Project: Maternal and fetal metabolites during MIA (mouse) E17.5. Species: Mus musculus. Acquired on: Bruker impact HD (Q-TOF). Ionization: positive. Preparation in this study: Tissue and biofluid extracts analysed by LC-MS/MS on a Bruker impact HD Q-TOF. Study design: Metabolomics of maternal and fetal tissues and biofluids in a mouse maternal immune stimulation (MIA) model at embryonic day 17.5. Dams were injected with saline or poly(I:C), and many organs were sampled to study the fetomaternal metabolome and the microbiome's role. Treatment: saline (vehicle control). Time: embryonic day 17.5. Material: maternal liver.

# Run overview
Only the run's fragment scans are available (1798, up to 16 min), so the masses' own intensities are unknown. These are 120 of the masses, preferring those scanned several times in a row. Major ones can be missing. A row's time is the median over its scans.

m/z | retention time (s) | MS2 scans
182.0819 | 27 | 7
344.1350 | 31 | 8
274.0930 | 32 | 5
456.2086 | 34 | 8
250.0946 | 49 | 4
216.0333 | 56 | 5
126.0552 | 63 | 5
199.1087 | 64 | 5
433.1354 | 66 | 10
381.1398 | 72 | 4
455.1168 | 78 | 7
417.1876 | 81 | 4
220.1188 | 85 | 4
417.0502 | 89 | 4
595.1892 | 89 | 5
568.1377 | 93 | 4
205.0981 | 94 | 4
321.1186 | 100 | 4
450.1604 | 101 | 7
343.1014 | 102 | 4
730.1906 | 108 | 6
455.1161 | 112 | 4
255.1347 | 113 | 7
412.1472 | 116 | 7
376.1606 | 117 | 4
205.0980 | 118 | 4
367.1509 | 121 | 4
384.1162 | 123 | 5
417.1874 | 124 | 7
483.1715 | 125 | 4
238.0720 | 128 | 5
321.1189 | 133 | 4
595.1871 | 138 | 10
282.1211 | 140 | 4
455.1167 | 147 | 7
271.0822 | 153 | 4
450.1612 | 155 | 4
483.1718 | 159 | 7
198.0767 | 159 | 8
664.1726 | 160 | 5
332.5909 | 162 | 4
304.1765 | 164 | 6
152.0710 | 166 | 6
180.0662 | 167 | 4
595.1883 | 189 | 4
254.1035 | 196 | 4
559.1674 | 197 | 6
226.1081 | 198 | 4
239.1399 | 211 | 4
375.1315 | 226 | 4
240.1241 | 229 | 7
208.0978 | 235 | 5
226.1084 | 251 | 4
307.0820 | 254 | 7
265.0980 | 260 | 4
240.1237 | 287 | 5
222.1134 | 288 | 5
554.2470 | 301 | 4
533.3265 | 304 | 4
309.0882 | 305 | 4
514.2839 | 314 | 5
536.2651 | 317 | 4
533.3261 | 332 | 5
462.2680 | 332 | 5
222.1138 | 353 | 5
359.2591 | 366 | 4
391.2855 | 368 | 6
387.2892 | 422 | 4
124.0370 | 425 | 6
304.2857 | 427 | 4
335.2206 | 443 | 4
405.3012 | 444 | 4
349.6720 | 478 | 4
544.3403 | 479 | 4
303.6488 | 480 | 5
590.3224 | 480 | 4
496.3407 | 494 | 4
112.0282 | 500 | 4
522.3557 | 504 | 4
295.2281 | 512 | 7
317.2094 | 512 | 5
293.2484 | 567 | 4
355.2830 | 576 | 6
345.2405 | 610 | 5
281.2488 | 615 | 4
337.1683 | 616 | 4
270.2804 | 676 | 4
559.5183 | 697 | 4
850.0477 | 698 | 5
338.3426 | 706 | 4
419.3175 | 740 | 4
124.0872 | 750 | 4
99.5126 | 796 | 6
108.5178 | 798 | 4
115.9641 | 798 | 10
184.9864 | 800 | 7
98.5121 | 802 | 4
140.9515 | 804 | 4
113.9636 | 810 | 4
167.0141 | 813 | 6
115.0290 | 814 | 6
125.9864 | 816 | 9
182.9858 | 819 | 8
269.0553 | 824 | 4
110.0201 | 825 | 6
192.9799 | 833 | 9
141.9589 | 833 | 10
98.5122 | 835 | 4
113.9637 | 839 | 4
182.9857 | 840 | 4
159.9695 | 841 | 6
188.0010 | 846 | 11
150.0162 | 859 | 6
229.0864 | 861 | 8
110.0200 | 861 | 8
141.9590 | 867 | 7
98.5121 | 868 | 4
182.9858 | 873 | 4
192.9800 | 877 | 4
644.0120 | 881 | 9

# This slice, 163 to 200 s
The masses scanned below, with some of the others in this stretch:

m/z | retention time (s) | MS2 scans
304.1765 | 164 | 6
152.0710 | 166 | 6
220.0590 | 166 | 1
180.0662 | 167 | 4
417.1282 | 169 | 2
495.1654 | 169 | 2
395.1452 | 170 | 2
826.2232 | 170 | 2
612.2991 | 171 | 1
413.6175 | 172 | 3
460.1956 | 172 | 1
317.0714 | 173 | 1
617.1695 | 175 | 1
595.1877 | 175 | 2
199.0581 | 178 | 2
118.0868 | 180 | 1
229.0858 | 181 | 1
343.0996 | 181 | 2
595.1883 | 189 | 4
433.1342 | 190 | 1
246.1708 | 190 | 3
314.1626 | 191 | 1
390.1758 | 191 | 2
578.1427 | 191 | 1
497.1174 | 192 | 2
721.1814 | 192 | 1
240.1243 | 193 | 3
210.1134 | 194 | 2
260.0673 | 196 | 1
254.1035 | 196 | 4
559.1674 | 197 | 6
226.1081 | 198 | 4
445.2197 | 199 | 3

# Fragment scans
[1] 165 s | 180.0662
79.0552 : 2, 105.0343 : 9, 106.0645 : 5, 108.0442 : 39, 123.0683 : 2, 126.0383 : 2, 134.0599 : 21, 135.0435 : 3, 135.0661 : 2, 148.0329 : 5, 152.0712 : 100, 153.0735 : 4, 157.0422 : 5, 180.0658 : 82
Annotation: Ion formula C9H10NO3+; adduct and structure open. Confidence 1.00.
Peaks: 180.0658 precursor; 152.0712 C8H10NO2+; 134.0599 C8H8NO+; 108.0442 C6H6NO+; 106.0645 C7H8N+; 105.0343 C7H5O+

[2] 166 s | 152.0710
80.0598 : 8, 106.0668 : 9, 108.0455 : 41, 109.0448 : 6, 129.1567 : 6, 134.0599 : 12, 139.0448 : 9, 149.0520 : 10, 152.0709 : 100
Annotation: Ion C8H10NO2+, likely [M+H]+ of C8H9NO2; structure open. Confidence 0.89.
Peaks: 152.0709 precursor; 134.0599 C8H8NO+; 108.0455 C6H6NO+
Possible structures for C8H9NO2 [M+H]+ (probability): 2-methyl-2,3-dihydrofuro[3,2-b]pyridin-3-ol, CC1Oc2cccnc2C1O, p=0.09; 3,4-dihydro-2H-pyrano[3,2-c]pyridin-3-ol, OC1COc2ccncc2C1, p=0.04; not listed, p=0.87

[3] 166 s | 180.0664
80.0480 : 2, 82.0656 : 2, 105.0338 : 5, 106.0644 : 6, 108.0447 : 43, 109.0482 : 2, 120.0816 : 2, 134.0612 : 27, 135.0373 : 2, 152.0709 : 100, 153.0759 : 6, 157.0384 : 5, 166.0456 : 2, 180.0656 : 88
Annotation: Ion formula C9H10NO3+; adduct and structure open. Confidence 1.00.
Peaks: 180.0656 precursor; 152.0709 C8H10NO2+; 134.0612 C8H8NO+; 108.0447 C6H6NO+; 106.0644 C7H8N+; 105.0338 C7H5O+
Possible structures for C9H9NO3 [M+H]+ (probability): CC1C(=O)OCc2ccc(C=O)n21, p=0.10; not listed, p=0.90

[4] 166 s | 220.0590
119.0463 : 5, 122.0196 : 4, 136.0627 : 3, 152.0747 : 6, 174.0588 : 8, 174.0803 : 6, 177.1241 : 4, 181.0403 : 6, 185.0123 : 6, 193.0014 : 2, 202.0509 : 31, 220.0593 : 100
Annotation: Ion formula C9H11NNaO4+; adduct and structure open. This ion alone may not settle the call.

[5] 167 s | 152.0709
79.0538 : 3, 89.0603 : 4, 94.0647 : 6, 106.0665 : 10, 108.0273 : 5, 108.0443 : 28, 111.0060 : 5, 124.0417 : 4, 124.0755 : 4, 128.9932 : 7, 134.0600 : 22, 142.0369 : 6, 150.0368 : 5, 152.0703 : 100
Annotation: Ion C8H10NO2+, likely [M+H]+ of C8H9NO2; structure open. Confidence 0.76.
Peaks: 152.0703 precursor; 134.0600 C8H8NO+; 124.0755 C7H10NO+; 108.0443 C6H6NO+; 94.0647 C6H8N+; 79.0538 C6H7+

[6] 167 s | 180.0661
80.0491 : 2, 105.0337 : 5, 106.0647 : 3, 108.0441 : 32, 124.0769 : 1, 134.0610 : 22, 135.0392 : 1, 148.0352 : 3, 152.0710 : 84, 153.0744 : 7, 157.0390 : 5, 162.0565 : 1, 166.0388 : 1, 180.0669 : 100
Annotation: Ion formula C9H10NO3+; adduct and structure open. Confidence 1.00.
Peaks: 180.0669 precursor; 152.0710 C8H10NO2+; 134.0610 C8H8NO+; 108.0441 C6H6NO+; 105.0337 C7H5O+

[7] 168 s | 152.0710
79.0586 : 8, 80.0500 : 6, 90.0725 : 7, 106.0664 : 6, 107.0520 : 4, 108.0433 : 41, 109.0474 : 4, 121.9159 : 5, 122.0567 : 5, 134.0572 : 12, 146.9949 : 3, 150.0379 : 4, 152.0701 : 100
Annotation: Ion formula C8H10NO2+; adduct and structure open. This scan alone may not settle the call.

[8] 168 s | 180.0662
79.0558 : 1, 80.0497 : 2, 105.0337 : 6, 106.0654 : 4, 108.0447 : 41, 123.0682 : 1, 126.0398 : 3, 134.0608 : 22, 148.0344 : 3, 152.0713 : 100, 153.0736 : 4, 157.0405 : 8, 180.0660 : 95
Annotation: Ion formula C9H10NO3+; adduct and structure open. Confidence 1.00.
Peaks: 180.0660 precursor; 152.0713 C8H10NO2+; 134.0608 C8H8NO+; 108.0447 C6H6NO+; 106.0654 C7H8N+; 105.0337 C7H5O+

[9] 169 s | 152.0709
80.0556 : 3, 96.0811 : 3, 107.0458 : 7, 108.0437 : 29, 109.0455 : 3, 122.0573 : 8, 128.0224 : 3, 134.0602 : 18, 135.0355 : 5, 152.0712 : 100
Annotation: Ion C8H10NO2+, likely [M+H]+ of C8H9NO2; structure open. Confidence 0.91.
Peaks: 152.0712 precursor; 134.0602 C8H8NO+; 108.0437 C6H6NO+; 96.0811 C6H10N+

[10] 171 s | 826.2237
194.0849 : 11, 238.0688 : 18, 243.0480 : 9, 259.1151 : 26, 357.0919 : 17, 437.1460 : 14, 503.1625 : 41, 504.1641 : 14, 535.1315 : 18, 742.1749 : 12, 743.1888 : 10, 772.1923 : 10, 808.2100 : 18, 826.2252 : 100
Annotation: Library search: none. No confident formula. Precursor loses H2O to 808.2100, 3 H2O to 772.1923.

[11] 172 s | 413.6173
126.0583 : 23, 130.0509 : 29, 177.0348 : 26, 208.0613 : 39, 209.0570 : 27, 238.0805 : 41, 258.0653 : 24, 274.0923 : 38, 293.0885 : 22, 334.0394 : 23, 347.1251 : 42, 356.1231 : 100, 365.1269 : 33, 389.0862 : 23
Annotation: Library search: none. No confident formula. Fragments with one fitting formula: 130.0509 C5H8NO3+.

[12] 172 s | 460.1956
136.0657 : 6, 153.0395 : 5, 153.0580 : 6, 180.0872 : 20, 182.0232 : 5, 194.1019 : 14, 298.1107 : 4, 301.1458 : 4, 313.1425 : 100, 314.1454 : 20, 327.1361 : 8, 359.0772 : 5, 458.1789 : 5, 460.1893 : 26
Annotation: [M+H]+ of C20H25N7O6; best candidate, uncertain: 5-methyltetrahydrofolic acid, CN1c2c(nc(N)[nH]c2=O)NCC1CNc1ccc(C(=O)NC(CCC(=O)O)C(=O)O)cc1. Confidence 0.58. Class: Carboxylic acids and derivatives.
Peaks: 460.1893 precursor; 301.1458 C19H17N4+; 298.1107 C18H12N5+; 194.1019 C7H16NO5+; 180.0872 C6H14NO5+; 153.0395 C4H9O6+
Possible structures for C20H25N7O6 [M+H]+ (probability): 5-methyltetrahydrofolic acid, CN1c2c(nc(N)[nH]c2=O)NCC1CNc1ccc(C(=O)NC(CCC(=O)O)C(=O)O)cc1, p=0.58; Nc1nc2c(c(=O)[nH]1)NC(CCNc1ccc(C(=O)NC(CCC(=O)O)C(=O)O)cc1)CN2, p=0.17; not listed, p=0.25

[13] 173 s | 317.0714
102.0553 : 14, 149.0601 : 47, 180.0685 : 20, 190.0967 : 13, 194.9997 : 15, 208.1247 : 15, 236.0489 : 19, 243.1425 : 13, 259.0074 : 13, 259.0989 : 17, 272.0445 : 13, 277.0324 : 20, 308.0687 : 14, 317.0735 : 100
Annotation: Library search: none. No confident formula. Fragments with one fitting formula: 102.0553 C4H8NO2+.

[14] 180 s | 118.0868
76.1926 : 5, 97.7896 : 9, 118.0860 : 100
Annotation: Tentative composition C5H12NO2+. This scan alone may not settle the call.

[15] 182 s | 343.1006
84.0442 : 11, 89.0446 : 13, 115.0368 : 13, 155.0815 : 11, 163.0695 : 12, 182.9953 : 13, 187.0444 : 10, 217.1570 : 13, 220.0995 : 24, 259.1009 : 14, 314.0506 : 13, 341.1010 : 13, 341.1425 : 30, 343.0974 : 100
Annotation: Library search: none. No confident formula. Fragments with one fitting formula: 84.0442 C4H6NO+. Often a marker: 84.0442 (glutamate or glutamine fragment); isomers are possible.

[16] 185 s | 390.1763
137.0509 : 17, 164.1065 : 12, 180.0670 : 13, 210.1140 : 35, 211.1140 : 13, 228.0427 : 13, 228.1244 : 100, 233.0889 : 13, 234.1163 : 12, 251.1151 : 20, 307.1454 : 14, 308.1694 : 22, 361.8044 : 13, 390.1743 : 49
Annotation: Tentative composition C17H28NO9+.

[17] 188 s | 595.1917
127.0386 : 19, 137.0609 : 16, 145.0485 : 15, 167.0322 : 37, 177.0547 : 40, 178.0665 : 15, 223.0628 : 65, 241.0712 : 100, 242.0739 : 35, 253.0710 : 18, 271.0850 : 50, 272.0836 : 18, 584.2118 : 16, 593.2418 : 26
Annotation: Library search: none. No confident formula. Precursor loses C12H20O10 to 271.0850.

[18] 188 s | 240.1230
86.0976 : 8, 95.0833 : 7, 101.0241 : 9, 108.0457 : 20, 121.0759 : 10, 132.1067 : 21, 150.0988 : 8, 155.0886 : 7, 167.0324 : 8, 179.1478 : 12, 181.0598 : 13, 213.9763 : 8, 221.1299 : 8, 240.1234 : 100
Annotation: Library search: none. No confident formula. Fragments with one fitting formula: 121.0759 C7H9N2+, 101.0241 C4H5O3+.

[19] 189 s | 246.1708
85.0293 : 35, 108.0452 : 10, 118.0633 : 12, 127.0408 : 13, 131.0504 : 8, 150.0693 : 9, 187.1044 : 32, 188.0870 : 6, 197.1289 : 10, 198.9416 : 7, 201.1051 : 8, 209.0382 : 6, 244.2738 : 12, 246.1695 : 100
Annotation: Tentative composition C12H24NO4+.

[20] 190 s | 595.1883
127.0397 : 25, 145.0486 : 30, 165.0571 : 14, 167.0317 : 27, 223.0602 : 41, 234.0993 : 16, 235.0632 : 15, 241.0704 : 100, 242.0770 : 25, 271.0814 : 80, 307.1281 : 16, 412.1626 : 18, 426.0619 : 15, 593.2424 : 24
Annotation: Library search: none. No confident formula. Precursor loses C12H20O10 to 271.0814. Fragments with one fitting formula: 127.0397 C6H7O3+.

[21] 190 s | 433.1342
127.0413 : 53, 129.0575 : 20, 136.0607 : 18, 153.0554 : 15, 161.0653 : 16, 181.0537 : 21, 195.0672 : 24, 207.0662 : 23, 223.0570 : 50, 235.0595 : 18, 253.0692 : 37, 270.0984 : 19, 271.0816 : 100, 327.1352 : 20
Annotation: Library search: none. No confident formula. Precursor loses C6H10O5 to 271.0816, C6H12O6 to 253.0692. Fragments with one fitting formula: 153.0554 C8H9O3+.

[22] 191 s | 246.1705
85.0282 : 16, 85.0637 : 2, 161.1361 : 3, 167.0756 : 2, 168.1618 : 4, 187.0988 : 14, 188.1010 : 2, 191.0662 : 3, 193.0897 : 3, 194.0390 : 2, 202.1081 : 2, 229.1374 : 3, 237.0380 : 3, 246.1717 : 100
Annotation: Ion formula C12H24NO4+; adduct and structure open.

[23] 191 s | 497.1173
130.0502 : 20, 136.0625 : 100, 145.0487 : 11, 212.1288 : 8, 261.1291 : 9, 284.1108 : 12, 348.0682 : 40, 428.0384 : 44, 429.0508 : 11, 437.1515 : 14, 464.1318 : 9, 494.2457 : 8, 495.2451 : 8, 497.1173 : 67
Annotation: Tentative composition C18H22N6O9P+. This scan alone may not settle the call. Confidence 0.67.
Peaks: 497.1173 precursor; 212.1288 C11H18NO3+; 136.0625 C5H6N5+; 130.0502 C5H8NO3+
Possible structures for C18H21N6O9P [M+H]+ (probability): 2-Amino-3-hydroxy-4-methylbenzoyl-AMP, Cc1ccc(C(=O)OP(=O)(O)OCC2OC(n3cnc4c(N)ncnc43)C(O)C2O)c(N)c1O, p=0.25; Cc1ncc(COP(=O)(O)OC2C(CO)OC(n3cnc4c(N)ncnc43)C2O)c(C=O)c1O, p=0.04; not listed, p=0.71

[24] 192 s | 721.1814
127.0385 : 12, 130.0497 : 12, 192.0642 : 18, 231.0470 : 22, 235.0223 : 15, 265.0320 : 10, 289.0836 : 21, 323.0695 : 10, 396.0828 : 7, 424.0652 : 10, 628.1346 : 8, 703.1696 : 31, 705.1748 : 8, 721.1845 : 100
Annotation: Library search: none. No confident formula. Precursor loses H2O to 703.1696. Fragments with one fitting formula: 130.0497 C5H8NO3+.

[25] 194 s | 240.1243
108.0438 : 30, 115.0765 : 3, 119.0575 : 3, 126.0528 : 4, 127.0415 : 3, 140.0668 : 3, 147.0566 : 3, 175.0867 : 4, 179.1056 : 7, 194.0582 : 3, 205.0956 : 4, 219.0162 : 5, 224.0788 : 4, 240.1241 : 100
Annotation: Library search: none. Candidate ion formulas, none certain: C12H18NO4+ 0.17.

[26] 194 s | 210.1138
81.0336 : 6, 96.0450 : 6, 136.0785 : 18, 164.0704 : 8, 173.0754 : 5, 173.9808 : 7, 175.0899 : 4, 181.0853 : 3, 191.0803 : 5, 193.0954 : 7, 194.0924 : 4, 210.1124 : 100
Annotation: Tentative composition C11H16NO3+. This scan alone may not settle the call.

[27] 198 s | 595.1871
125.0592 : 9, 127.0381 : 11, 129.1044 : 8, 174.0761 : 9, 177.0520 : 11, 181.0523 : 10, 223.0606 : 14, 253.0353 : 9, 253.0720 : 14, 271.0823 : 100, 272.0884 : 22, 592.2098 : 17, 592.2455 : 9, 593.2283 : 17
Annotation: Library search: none. No confident formula. Precursor loses C12H20O10 to 271.0823.

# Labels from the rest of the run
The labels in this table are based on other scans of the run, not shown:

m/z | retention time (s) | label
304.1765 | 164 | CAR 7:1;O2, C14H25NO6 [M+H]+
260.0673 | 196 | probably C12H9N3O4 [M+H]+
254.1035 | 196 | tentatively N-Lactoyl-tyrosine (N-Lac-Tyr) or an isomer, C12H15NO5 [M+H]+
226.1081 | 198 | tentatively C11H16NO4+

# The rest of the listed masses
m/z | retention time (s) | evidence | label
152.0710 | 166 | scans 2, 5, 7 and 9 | probably C8H9NO2 [M+H]+
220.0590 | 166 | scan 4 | probably C9H11NNaO4+
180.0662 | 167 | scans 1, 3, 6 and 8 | C9H10NO3+
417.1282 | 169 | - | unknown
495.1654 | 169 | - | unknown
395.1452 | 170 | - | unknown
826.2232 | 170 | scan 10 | unknown
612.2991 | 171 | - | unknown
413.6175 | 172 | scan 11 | unknown
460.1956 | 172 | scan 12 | tentatively 5-methyltetrahydrofolic acid, C20H25N7O6 [M+H]+
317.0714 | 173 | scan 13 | unknown
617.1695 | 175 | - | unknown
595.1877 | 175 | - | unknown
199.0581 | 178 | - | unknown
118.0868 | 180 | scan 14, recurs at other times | tentatively C5H12NO2+ (perhaps background, or a peak's tail)
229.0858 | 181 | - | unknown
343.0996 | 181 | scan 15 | unknown
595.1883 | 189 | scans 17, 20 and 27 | unknown
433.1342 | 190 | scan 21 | unknown
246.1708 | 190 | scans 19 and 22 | tentatively C12H24NO4+
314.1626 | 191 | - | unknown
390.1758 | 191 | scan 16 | tentatively C17H28NO9+
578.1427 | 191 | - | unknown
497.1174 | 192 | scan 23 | tentatively C18H22N6O9P+
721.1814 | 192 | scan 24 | unknown
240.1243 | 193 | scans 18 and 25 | unknown
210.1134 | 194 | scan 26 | tentatively C11H16NO3+
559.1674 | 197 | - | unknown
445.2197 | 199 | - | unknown